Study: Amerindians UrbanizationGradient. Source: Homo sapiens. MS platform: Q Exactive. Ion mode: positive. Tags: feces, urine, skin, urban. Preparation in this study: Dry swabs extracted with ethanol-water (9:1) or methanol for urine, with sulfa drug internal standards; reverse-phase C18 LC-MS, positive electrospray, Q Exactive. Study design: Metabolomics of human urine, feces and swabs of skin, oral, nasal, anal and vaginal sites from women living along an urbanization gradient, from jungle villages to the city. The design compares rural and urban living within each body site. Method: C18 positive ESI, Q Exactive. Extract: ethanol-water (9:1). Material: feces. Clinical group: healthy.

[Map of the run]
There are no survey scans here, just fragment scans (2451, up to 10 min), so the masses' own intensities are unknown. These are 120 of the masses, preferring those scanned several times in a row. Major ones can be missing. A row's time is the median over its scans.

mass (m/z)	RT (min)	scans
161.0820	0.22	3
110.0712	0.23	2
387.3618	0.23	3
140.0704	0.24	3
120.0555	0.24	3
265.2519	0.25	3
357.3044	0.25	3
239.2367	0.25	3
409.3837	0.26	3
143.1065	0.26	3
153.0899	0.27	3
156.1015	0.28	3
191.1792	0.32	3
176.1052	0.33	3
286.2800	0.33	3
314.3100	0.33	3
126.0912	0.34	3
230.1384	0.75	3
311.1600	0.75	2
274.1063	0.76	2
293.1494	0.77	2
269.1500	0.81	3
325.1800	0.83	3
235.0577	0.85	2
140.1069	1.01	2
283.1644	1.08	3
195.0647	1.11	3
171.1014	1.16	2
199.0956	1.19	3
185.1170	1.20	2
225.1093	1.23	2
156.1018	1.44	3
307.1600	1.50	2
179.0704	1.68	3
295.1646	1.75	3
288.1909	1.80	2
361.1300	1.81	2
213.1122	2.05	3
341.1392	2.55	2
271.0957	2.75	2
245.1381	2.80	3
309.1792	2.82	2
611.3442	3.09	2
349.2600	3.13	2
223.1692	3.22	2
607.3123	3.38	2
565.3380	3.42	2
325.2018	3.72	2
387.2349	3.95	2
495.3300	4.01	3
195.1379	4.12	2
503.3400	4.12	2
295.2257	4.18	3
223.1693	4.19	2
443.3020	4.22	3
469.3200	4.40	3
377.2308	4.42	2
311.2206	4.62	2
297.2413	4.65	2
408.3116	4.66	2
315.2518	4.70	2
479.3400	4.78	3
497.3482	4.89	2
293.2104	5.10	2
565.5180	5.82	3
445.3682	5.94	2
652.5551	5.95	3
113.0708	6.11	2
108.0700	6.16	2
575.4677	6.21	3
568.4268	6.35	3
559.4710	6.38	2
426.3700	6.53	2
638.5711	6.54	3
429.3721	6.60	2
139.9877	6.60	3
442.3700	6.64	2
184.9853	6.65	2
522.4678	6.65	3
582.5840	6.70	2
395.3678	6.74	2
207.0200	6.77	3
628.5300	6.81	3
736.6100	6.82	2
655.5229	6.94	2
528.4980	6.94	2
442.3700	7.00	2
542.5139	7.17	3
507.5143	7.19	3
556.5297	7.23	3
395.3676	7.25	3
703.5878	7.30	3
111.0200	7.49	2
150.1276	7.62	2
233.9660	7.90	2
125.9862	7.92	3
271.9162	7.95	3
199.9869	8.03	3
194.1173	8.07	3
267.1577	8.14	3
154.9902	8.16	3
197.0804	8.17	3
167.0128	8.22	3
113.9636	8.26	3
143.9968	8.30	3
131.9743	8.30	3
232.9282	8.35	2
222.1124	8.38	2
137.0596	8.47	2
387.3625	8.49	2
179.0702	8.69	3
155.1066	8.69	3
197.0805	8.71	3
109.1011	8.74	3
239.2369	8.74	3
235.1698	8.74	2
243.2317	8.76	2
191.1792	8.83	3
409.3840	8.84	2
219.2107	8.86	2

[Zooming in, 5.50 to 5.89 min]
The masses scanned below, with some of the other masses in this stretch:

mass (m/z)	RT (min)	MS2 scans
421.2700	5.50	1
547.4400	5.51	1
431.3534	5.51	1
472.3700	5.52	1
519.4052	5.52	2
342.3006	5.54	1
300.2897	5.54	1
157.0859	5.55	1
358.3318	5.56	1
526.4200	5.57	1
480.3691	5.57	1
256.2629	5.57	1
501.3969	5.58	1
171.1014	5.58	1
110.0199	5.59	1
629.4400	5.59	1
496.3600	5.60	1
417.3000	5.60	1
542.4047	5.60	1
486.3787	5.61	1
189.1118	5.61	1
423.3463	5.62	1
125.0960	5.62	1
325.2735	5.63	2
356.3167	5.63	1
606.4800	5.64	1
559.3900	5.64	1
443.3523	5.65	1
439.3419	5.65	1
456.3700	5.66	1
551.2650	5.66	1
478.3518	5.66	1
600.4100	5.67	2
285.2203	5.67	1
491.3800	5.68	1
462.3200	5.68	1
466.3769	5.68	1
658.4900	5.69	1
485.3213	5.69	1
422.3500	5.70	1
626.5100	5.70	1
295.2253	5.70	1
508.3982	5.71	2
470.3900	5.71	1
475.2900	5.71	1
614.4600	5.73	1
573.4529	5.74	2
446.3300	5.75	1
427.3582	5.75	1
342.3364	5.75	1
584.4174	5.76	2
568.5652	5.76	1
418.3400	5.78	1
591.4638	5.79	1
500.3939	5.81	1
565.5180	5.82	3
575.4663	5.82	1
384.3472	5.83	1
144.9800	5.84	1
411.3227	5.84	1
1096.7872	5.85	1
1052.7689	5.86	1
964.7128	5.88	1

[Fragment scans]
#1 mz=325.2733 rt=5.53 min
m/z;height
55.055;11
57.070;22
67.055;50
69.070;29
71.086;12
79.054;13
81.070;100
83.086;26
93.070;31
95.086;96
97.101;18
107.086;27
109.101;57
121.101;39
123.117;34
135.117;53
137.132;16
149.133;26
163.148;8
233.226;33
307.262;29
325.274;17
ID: The ion is C20H37O3+. Confidence 1.00.
Peak formulas, by exact mass: 55.055 C4H7+; 57.070 C4H9+; 67.055 C5H7+; 69.070 C5H9+; 71.086 C5H11+; 79.054 C6H7+; 81.070 C6H9+; 83.086 C6H11+; 93.070 C7H9+; 95.086 C7H11+; 97.101 C7H13+; 107.086 C8H11+; 109.101 C8H13+; 123.117 C9H15+; 137.132 C10H17+; 149.133 C11H17+; 163.148 C12H19+; 233.226 C17H29+ (C3H8O3 lost); 307.262 C20H35O2+ (H2O lost); 325.274 C20H37O3+ precursor

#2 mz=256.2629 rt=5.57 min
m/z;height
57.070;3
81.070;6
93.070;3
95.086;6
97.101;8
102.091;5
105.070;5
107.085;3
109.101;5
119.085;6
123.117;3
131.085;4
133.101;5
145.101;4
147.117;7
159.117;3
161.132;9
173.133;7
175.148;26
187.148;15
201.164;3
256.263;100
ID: The ion is C16H34NO+.

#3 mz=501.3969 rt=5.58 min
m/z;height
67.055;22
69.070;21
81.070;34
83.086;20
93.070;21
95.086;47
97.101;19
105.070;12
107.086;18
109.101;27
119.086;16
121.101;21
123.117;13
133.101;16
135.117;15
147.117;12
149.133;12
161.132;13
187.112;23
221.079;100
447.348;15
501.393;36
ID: Small ions: 161.132 C12H17+, 149.133 C11H17+, 147.117 C11H15+, 123.117 C9H15+, 119.086 C9H11+, 109.101 C8H13+, 107.086 C8H11+, 105.070 C8H9+, 97.101 C7H13+, 95.086 C7H11+, 93.070 C7H9+, 83.086 C6H11+, 81.070 C6H9+, 69.070 C5H9+, 67.055 C5H7+.

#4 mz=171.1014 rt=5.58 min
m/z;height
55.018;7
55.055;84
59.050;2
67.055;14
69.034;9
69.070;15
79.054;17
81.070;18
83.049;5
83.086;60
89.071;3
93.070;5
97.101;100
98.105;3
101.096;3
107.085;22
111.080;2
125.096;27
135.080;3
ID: The ion is C9H15O3+. Confidence 1.00. Class: Lactones.
Peak formulas, by exact mass: 55.018 C3H3O+; 55.055 C4H7+; 67.055 C5H7+; 69.034 C4H5O+; 69.070 C5H9+; 79.054 C6H7+ (C3H8O3 lost); 81.070 C6H9+ (C3H6O3 lost); 83.049 C5H7O+ (C4H8O2 lost); 83.086 C6H11+ (C3H4O3 lost); 93.070 C7H9+ (C2H6O3 lost); 97.101 C7H13+ (C2H2O3 lost); 107.085 C8H11+ (CH2O2 + H2O lost); 125.096 C8H13O+ (CH2O2 lost)

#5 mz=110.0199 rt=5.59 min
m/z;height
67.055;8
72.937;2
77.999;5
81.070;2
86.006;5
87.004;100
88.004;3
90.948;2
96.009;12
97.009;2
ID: Reads as inorganic or metal-containing ion. This scan alone may not settle the call. Confidence 0.90.

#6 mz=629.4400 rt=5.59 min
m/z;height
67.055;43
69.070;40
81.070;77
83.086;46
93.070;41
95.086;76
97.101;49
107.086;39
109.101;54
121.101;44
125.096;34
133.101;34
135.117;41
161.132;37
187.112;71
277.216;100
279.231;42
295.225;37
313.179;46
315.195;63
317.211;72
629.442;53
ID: Small ions: 161.132 C12H17+, 109.101 C8H13+, 107.086 C8H11+, 97.101 C7H13+, 95.086 C7H11+, 93.070 C7H9+, 83.086 C6H11+, 81.070 C6H9+, 69.070 C5H9+, 67.055 C5H7+. Ranked ion formulas (unconfirmed): C38H61O7+ 0.42.

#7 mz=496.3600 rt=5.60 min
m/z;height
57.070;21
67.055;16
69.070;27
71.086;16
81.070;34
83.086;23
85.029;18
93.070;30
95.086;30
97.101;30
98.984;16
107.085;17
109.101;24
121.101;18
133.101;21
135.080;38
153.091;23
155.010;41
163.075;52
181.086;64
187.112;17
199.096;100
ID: Small ions: 109.101 C8H13+, 107.085 C8H11+, 97.101 C7H13+, 95.086 C7H11+, 93.070 C7H9+, 85.029 C4H5O2+, 83.086 C6H11+, 81.070 C6H9+, 71.086 C5H11+, 69.070 C5H9+, 67.055 C5H7+, 57.070 C4H9+. Ranked ion formulas (unconfirmed): C28H50NO6+ 0.16.

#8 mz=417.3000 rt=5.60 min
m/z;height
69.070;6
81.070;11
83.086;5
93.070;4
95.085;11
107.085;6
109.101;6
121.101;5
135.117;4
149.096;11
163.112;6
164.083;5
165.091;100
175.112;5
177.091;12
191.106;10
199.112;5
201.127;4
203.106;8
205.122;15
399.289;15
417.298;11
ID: The ion is C26H41O4+. Confidence 1.00. Class: Prenol lipids.
Peak formulas, by exact mass: 69.070 C5H9+; 81.070 C6H9+; 83.086 C6H11+; 93.070 C7H9+; 95.085 C7H11+; 107.085 C8H11+; 109.101 C8H13+; 149.096 C10H13O+; 163.112 C11H15O+; 165.091 C10H13O2+; 175.112 C12H15O+; 177.091 C11H13O2+; 191.106 C12H15O2+; 199.112 C14H15O+; 203.106 C13H15O2+; 205.122 C13H17O2+; 399.289 C26H39O3+ (H2O lost); 417.298 C26H41O4+ precursor

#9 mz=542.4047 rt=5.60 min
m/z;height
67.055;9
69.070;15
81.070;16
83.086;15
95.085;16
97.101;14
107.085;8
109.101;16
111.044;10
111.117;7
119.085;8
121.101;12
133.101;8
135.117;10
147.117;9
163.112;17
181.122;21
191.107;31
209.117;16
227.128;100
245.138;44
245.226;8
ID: Likely formula C30H52O7 ([M+NH4]+, ion C30H56NO7+). Confidence 0.99.
Peak formulas, by exact mass: 67.055 C5H7+; 69.070 C5H9+; 81.070 C6H9+; 83.086 C6H11+; 95.085 C7H11+; 97.101 C7H13+; 107.085 C8H11+; 109.101 C8H13+; 111.044 C6H7O2+; 111.117 C8H15+; 119.085 C9H11+; 147.117 C11H15+; 163.112 C11H15O+; 181.122 C11H17O2+; 191.107 C12H15O2+; 209.117 C12H17O3+; 227.128 C12H19O4+; 245.138 C12H21O5+; 245.226 C18H29+

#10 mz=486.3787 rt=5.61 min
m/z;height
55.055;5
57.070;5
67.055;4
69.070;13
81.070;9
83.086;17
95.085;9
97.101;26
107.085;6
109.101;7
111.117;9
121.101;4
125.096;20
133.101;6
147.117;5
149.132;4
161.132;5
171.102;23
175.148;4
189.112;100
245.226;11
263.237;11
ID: Likely formula C27H48O6 ([M+NH4]+, ion C27H52NO6+). Confidence 0.95.
Peak formulas, by exact mass: 55.055 C4H7+; 57.070 C4H9+; 67.055 C5H7+; 69.070 C5H9+; 81.070 C6H9+; 83.086 C6H11+; 95.085 C7H11+; 97.101 C7H13+; 107.085 C8H11+; 109.101 C8H13+; 111.117 C8H15+; 125.096 C8H13O+; 147.117 C11H15+; 149.132 C11H17+; 161.132 C12H17+; 171.102 C9H15O3+; 189.112 C9H17O4+; 245.226 C18H29+; 263.237 C18H31O+

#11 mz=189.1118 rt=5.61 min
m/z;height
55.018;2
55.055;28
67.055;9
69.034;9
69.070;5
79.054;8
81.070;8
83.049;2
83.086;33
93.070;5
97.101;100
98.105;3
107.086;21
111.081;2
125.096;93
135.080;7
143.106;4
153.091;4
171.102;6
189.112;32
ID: The ion is C9H17O4+. Confidence 1.00. Class: Fatty Acyls.
Peak formulas, by exact mass: 55.055 C4H7+; 67.055 C5H7+; 69.034 C4H5O+; 69.070 C5H9+; 79.054 C6H7+; 81.070 C6H9+; 83.086 C6H11+; 93.070 C7H9+; 97.101 C7H13+ (C2H4O4 lost); 107.086 C8H11+; 125.096 C8H13O+ (CH2O2 + H2O lost); 135.080 C9H11O+ (3 H2O lost); 153.091 C9H13O2+ (2 H2O lost); 171.102 C9H15O3+ (H2O lost); 189.112 C9H17O4+ precursor

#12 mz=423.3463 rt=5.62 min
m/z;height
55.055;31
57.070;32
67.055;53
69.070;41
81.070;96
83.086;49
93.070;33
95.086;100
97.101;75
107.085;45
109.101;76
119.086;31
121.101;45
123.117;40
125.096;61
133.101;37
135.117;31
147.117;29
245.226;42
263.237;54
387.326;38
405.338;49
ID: Level 3: related to FA 20:3;O2, with +C6H12 (+84.0939 Da). Ion C26H47O4+, neutral C26H46O4. The formula is firmer than the structure.
Peak formulas, by exact mass: 55.055 C4H7+; 57.070 C4H9+; 67.055 C5H7+; 69.070 C5H9+; 81.070 C6H9+; 83.086 C6H11+; 93.070 C7H9+; 95.086 C7H11+; 97.101 C7H13+; 107.085 C8H11+; 109.101 C8H13+; 119.086 C9H11+; 123.117 C9H15+; 147.117 C11H15+; 387.326 C26H43O2+ (2 H2O lost)

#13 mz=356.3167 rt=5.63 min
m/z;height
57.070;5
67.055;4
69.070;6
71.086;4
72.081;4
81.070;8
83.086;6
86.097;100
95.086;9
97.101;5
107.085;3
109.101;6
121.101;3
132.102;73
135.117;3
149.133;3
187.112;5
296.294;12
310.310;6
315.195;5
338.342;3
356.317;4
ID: C21H41NO3, [M+H]+, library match (level 2). SMILES CCCCCCCCCCCCCCC(=O)NC(CC(C)C)C(=O)O Chain, branch and double-bond positions are not determined.
Peak formulas, by exact mass: 57.070 C4H9+; 67.055 C5H7+; 69.070 C5H9+; 71.086 C5H11+; 72.081 C4H10N+; 81.070 C6H9+; 83.086 C6H11+; 86.097 C5H12N+; 95.086 C7H11+; 97.101 C7H13+; 107.085 C8H11+; 109.101 C8H13+; 132.102 C6H14NO2+; 149.133 C11H17+; 296.294 C19H38NO+ (C2H4O2 lost); 310.310 C20H40NO+ (CH2O2 lost); 356.317 C21H42NO3+ precursor

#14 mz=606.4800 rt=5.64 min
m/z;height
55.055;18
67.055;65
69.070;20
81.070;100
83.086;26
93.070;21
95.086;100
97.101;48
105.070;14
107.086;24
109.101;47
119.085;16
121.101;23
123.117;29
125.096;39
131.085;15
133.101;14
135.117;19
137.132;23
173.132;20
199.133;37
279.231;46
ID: Small ions: 173.132 C13H17+, 137.132 C10H17+, 131.085 C10H11+, 123.117 C9H15+, 119.085 C9H11+, 109.101 C8H13+, 107.086 C8H11+, 105.070 C8H9+, 97.101 C7H13+, 95.086 C7H11+, 93.070 C7H9+, 83.086 C6H11+, 81.070 C6H9+, 69.070 C5H9+, 67.055 C5H7+, 55.055 C4H7+.

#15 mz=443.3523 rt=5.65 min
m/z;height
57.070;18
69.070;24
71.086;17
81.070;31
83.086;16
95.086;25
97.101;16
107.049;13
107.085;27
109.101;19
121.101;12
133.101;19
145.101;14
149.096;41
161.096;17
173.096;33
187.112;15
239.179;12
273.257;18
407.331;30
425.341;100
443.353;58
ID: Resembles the [M+H-H2O]+ spectrum of cholestan-6-oxo-3,5-diol (LMST01010126) (CC(C)CCCC(C)C1CCC2C3CC(=O)C4(O)CC(O)CCC4(C)C3CCC12C, m/z 401.3414); the precursor differs by +C2H2O. Ion formula C29H47O3+. Treat the relationship as a lead only.
Peak formulas, by exact mass: 57.070 C4H9+; 69.070 C5H9+; 71.086 C5H11+; 81.070 C6H9+; 83.086 C6H11+; 95.086 C7H11+; 97.101 C7H13+; 107.085 C8H11+; 109.101 C8H13+; 145.101 C11H13+; 149.096 C10H13O+; 161.096 C11H13O+; 173.096 C12H13O+; 187.112 C13H15O+; 407.331 C29H43O+ (2 H2O lost); 425.341 C29H45O2+ (H2O lost); 443.353 C29H47O3+ precursor

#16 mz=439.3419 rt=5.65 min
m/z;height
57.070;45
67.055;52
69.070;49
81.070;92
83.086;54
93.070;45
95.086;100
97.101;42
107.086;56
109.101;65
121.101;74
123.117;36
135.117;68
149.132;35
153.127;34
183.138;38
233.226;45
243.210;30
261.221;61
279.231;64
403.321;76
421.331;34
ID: C26H47O5+ fits the precursor's mass; [M+H]+ of C26H46O5. Structure not assigned.
Peak formulas, by exact mass: 57.070 C4H9+; 67.055 C5H7+; 69.070 C5H9+; 81.070 C6H9+; 83.086 C6H11+; 93.070 C7H9+; 95.086 C7H11+; 97.101 C7H13+; 107.086 C8H11+; 109.101 C8H13+; 123.117 C9H15+; 149.132 C11H17+; 153.127 C10H17O+; 183.138 C11H19O2+; 233.226 C17H29+; 261.221 C18H29O+; 279.231 C18H31O2+; 403.321 C26H43O3+ (2 H2O lost); 421.331 C26H45O4+ (H2O lost)

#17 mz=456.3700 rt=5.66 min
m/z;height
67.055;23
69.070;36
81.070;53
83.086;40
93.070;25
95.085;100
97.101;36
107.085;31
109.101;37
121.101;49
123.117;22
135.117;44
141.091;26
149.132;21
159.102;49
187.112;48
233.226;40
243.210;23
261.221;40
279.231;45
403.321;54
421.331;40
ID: Comes out with scan 16, and together they fit one molecule, C26H46O5, as [M+H]+ there and [M+NH4]+ here. So this ion is probably C26H50NO5+.
Peak formulas, by exact mass: 67.055 C5H7+; 69.070 C5H9+; 81.070 C6H9+; 83.086 C6H11+; 93.070 C7H9+; 95.085 C7H11+; 97.101 C7H13+; 107.085 C8H11+; 109.101 C8H13+; 123.117 C9H15+; 141.091 C8H13O2+; 149.132 C11H17+; 159.102 C8H15O3+; 187.112 C13H15O+; 233.226 C17H29+; 243.210 C18H27+; 279.231 C18H31O2+; 403.321 C26H43O3+ (2 H2O + NH3 lost); 421.331 C26H45O4+ (H2O + NH3 lost)

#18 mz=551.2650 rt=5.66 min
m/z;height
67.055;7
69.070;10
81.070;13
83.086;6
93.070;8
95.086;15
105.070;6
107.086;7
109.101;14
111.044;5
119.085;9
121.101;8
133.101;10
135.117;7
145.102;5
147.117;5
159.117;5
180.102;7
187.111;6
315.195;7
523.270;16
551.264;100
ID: Losses from the precursor: CO to 523.270. Small ions: 159.117 C12H15+, 147.117 C11H15+, 145.102 C11H13+, 119.085 C9H11+, 109.101 C8H13+, 107.086 C8H11+, 105.070 C8H9+, 95.086 C7H11+, 93.070 C7H9+, 83.086 C6H11+, 81.070 C6H9+, 69.070 C5H9+, 67.055 C5H7+. Ranked ion formulas (unconfirmed): C32H39O8+ 0.20.

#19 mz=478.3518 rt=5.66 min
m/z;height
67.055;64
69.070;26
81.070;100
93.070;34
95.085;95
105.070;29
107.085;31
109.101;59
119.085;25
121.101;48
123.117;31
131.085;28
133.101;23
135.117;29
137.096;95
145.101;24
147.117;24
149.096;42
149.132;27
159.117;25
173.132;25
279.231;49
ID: The ion is C28H48NO5+. Confidence 0.99.
Peak formulas, by exact mass: 67.055 C5H7+; 69.070 C5H9+; 81.070 C6H9+; 93.070 C7H9+; 95.085 C7H11+; 105.070 C8H9+; 107.085 C8H11+; 109.101 C8H13+; 119.085 C9H11+; 123.117 C9H15+; 131.085 C10H11+; 137.096 C9H13O+; 145.101 C11H13+; 147.117 C11H15+; 149.096 C10H13O+; 149.132 C11H17+; 159.117 C12H15+; 173.132 C13H17+; 279.231 C18H31O2+

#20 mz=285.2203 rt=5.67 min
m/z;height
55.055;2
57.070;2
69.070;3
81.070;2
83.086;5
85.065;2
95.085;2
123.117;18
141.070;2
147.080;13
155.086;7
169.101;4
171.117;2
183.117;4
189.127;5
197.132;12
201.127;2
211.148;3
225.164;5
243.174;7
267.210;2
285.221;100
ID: Likely formula C20H28O ([M+H]+, ion C20H29O+). Confidence 0.80. Class: Prenol lipids.
Peak formulas, by exact mass: 55.055 C4H7+; 57.070 C4H9+; 69.070 C5H9+; 81.070 C6H9+; 83.086 C6H11+; 85.065 C5H9O+; 95.085 C7H11+; 123.117 C9H15+; 141.070 C11H9+; 147.080 C10H11O+; 155.086 C12H11+; 169.101 C13H13+; 171.117 C13H15+; 183.117 C14H15+; 189.127 C13H17O+ (C7H12 lost); 197.132 C15H17+ (C5H12O lost); 201.127 C14H17O+ (C6H12 lost); 211.148 C16H19+ (C4H10O lost); 225.164 C17H21+ (C3H8O lost); 243.174 C17H23O+ (C3H6 lost); 267.210 C20H27+ (H2O lost); 285.221 C20H29O+ precursor
Candidates for C20H28O [M+H]+, with the chance of each: 0.49 7-Dehydroabietanone, CC(C)c1ccc2c(c1)C(=O)CC1C(C)(C)CCCC21C; 0.51 something else

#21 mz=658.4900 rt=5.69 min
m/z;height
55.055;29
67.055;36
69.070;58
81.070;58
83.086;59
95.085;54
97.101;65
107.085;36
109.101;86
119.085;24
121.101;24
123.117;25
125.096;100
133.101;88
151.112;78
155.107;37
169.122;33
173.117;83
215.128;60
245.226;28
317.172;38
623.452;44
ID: Losses from the precursor: H2O + NH3 to 623.452. Small ions: 123.117 C9H15+, 119.085 C9H11+, 109.101 C8H13+, 107.085 C8H11+, 97.101 C7H13+, 95.085 C7H11+, 83.086 C6H11+, 81.070 C6H9+, 69.070 C5H9+, 67.055 C5H7+, 55.055 C4H7+. Ranked ion formulas (unconfirmed): C36H68NO9+ 0.31.

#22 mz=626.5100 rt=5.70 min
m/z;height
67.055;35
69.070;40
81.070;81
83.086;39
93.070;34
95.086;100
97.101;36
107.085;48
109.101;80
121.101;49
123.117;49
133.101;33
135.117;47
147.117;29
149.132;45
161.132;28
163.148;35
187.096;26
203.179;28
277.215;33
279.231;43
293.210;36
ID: Small ions: 163.148 C12H19+, 161.132 C12H17+, 149.132 C11H17+, 147.117 C11H15+, 123.117 C9H15+, 109.101 C8H13+, 107.085 C8H11+, 97.101 C7H13+, 95.086 C7H11+, 93.070 C7H9+, 83.086 C6H11+, 81.070 C6H9+, 69.070 C5H9+, 67.055 C5H7+. Ranked ion formulas (unconfirmed): C40H68NO4+ 0.18.

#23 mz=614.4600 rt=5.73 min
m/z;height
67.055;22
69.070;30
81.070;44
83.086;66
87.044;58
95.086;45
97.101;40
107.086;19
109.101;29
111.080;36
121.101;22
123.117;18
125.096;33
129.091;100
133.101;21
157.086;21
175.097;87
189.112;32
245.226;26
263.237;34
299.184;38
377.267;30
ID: Small ions: 123.117 C9H15+, 109.101 C8H13+, 107.086 C8H11+, 97.101 C7H13+, 95.086 C7H11+, 87.044 C4H7O2+, 83.086 C6H11+, 81.070 C6H9+, 69.070 C5H9+, 67.055 C5H7+. Ranked ion formulas (unconfirmed): C34H64NO8+ 0.25.

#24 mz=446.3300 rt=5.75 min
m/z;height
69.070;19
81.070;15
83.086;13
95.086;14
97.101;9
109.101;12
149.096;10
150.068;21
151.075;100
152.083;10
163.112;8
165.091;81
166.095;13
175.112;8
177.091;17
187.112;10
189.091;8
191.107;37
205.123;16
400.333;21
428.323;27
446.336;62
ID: Ranked ion formulas (unconfirmed): C24H48NO4S+ 0.57. The first would be C24H47NO4S as [M+H]+. Under C24H48NO4S+: peaks explained: 205.123 C13H17O2+, 191.107 C12H15O2+, 189.091 C12H13O2+, 187.112 C13H15O+, 177.091 C11H13O2+, 175.112 C12H15O+, 165.091 C10H13O2+, 163.112 C11H15O+, 151.075 C9H11O2+, 149.096 C10H13O+, 109.101 C8H13+, 97.101 C7H13+, 95.086 C7H11+, 83.086 C6H11+, 81.070 C6H9+, 69.070 C5H9+.

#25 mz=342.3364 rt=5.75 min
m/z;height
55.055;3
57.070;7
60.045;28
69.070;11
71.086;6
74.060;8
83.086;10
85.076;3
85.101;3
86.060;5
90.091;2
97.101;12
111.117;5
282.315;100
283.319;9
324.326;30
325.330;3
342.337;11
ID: Likely formula C21H43NO2 ([M+H]+, ion C21H44NO2+). Confidence 0.90.
Peak formulas, by exact mass: 57.070 C4H9+; 60.045 C2H6NO+; 69.070 C5H9+; 71.086 C5H11+; 74.060 C3H8NO+; 83.086 C6H11+; 86.060 C4H8NO+; 97.101 C7H13+; 111.117 C8H15+; 282.315 C19H40N+ (C2H4O2 lost); 324.326 C21H42NO+ (H2O lost); 342.337 C21H44NO2+ precursor

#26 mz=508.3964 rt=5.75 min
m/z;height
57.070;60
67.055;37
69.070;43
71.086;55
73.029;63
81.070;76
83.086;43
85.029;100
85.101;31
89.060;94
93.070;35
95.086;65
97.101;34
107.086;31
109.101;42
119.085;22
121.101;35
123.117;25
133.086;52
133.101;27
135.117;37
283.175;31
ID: Likely formula C30H50O5 ([M+NH4]+, ion C30H54NO5+). This scan alone may not settle the call. Confidence 0.80.
Peak formulas, by exact mass: 57.070 C4H9+; 67.055 C5H7+; 69.070 C5H9+; 71.086 C5H11+; 73.029 C3H5O2+; 81.070 C6H9+; 83.086 C6H11+; 85.029 C4H5O2+; 85.101 C6H13+; 93.070 C7H9+; 95.086 C7H11+; 97.101 C7H13+; 107.086 C8H11+; 109.101 C8H13+; 119.085 C9H11+; 123.117 C9H15+

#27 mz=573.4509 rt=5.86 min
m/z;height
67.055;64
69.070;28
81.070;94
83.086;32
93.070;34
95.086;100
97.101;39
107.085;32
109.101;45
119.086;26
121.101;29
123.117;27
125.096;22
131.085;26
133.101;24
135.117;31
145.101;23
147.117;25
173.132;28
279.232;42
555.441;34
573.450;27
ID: Best ion formula, uncertain: C34H62NaO5+. The call may need more than this one scan. Confidence 0.65.
Peak formulas, by exact mass: 67.055 C5H7+; 69.070 C5H9+; 81.070 C6H9+; 83.086 C6H11+; 93.070 C7H9+; 95.086 C7H11+; 97.101 C7H13+; 107.085 C8H11+; 109.101 C8H13+; 119.086 C9H11+; 123.117 C9H15+; 125.096 C8H13O+; 131.085 C10H11+; 145.101 C11H13+; 147.117 C11H15+; 173.132 C13H17+; 279.232 C18H31O2+; 555.441 C34H60NaO4+ (H2O lost); 573.450 C34H62NaO5+ precursor

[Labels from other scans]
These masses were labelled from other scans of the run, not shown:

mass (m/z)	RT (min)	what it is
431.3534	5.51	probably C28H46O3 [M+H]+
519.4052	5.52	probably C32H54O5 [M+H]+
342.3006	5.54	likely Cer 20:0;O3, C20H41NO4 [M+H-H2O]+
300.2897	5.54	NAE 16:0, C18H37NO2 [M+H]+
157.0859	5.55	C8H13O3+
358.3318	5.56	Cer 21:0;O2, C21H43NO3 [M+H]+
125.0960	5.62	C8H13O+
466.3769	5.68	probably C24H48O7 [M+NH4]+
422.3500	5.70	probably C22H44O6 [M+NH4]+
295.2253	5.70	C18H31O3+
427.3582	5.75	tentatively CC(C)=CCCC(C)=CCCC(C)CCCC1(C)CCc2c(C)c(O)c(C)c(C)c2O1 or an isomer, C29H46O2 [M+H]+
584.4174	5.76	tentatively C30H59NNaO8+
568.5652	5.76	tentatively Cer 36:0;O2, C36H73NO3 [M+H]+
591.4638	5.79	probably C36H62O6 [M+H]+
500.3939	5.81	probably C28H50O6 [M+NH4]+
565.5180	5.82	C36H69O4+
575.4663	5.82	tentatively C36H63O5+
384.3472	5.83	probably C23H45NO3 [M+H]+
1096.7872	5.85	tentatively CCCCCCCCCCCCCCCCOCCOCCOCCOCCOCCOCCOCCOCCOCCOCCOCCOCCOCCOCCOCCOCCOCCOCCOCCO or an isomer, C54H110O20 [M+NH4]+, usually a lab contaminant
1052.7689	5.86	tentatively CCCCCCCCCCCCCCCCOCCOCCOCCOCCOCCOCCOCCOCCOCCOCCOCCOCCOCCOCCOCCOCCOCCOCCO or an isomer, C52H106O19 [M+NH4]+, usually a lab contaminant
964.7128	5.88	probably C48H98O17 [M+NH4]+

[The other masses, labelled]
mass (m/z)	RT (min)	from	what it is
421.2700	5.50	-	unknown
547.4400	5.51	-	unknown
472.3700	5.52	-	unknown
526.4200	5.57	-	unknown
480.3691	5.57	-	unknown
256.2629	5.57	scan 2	probably C16H34NO+
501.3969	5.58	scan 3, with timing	probably [M+H-H2O]+ of the molecule that gives 519.4052 (C32H54O5)
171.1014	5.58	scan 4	C9H15O3+
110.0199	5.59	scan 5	probably an inorganic or metal-containing ion
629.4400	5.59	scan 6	unknown
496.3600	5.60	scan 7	unknown
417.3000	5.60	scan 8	C26H41O4+
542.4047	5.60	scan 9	probably C30H52O7 [M+NH4]+
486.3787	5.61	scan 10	probably C27H48O6 [M+NH4]+
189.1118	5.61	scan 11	C9H17O4+
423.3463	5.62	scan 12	C26H47O4+
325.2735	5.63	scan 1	C20H37O3+
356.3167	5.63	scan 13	putatively CCCCCCCCCCCCCCC(=O)NC(CC(C)C)C(=O)O or an isomer, C21H41NO3 [M+H]+
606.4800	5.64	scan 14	unknown
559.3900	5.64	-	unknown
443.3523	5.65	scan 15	C29H47O3+
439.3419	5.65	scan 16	probably C26H46O5 [M+H]+
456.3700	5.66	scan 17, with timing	probably [M+NH4]+ of the molecule that gives 439.3419 (C26H46O5)
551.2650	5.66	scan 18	unknown
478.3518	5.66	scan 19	C28H48NO5+
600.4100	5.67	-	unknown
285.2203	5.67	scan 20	probably C20H28O [M+H]+
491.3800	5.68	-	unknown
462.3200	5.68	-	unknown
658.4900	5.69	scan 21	unknown
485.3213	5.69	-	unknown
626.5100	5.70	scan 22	unknown
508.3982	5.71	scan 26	probably C30H50O5 [M+NH4]+
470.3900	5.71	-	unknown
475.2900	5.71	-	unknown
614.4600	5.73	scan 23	unknown
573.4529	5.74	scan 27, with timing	tentatively C34H62NaO5+, though it may just be [M+H-H2O]+ of the molecule that gives 591.4638 (C36H62O6)
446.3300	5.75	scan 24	unknown
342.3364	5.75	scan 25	probably C21H43NO2 [M+H]+
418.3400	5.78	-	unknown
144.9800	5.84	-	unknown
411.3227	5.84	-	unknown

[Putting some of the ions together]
- At 5.52 min, 2 masses probably come from one molecule, C32H54O5: 519.4052 [M+H]+ and 501.3969 [M+H-H2O]+.
- At 5.65 min, 2 masses probably come from one molecule, C26H46O5: 439.3419 [M+H]+ and 456.3700 [M+NH4]+.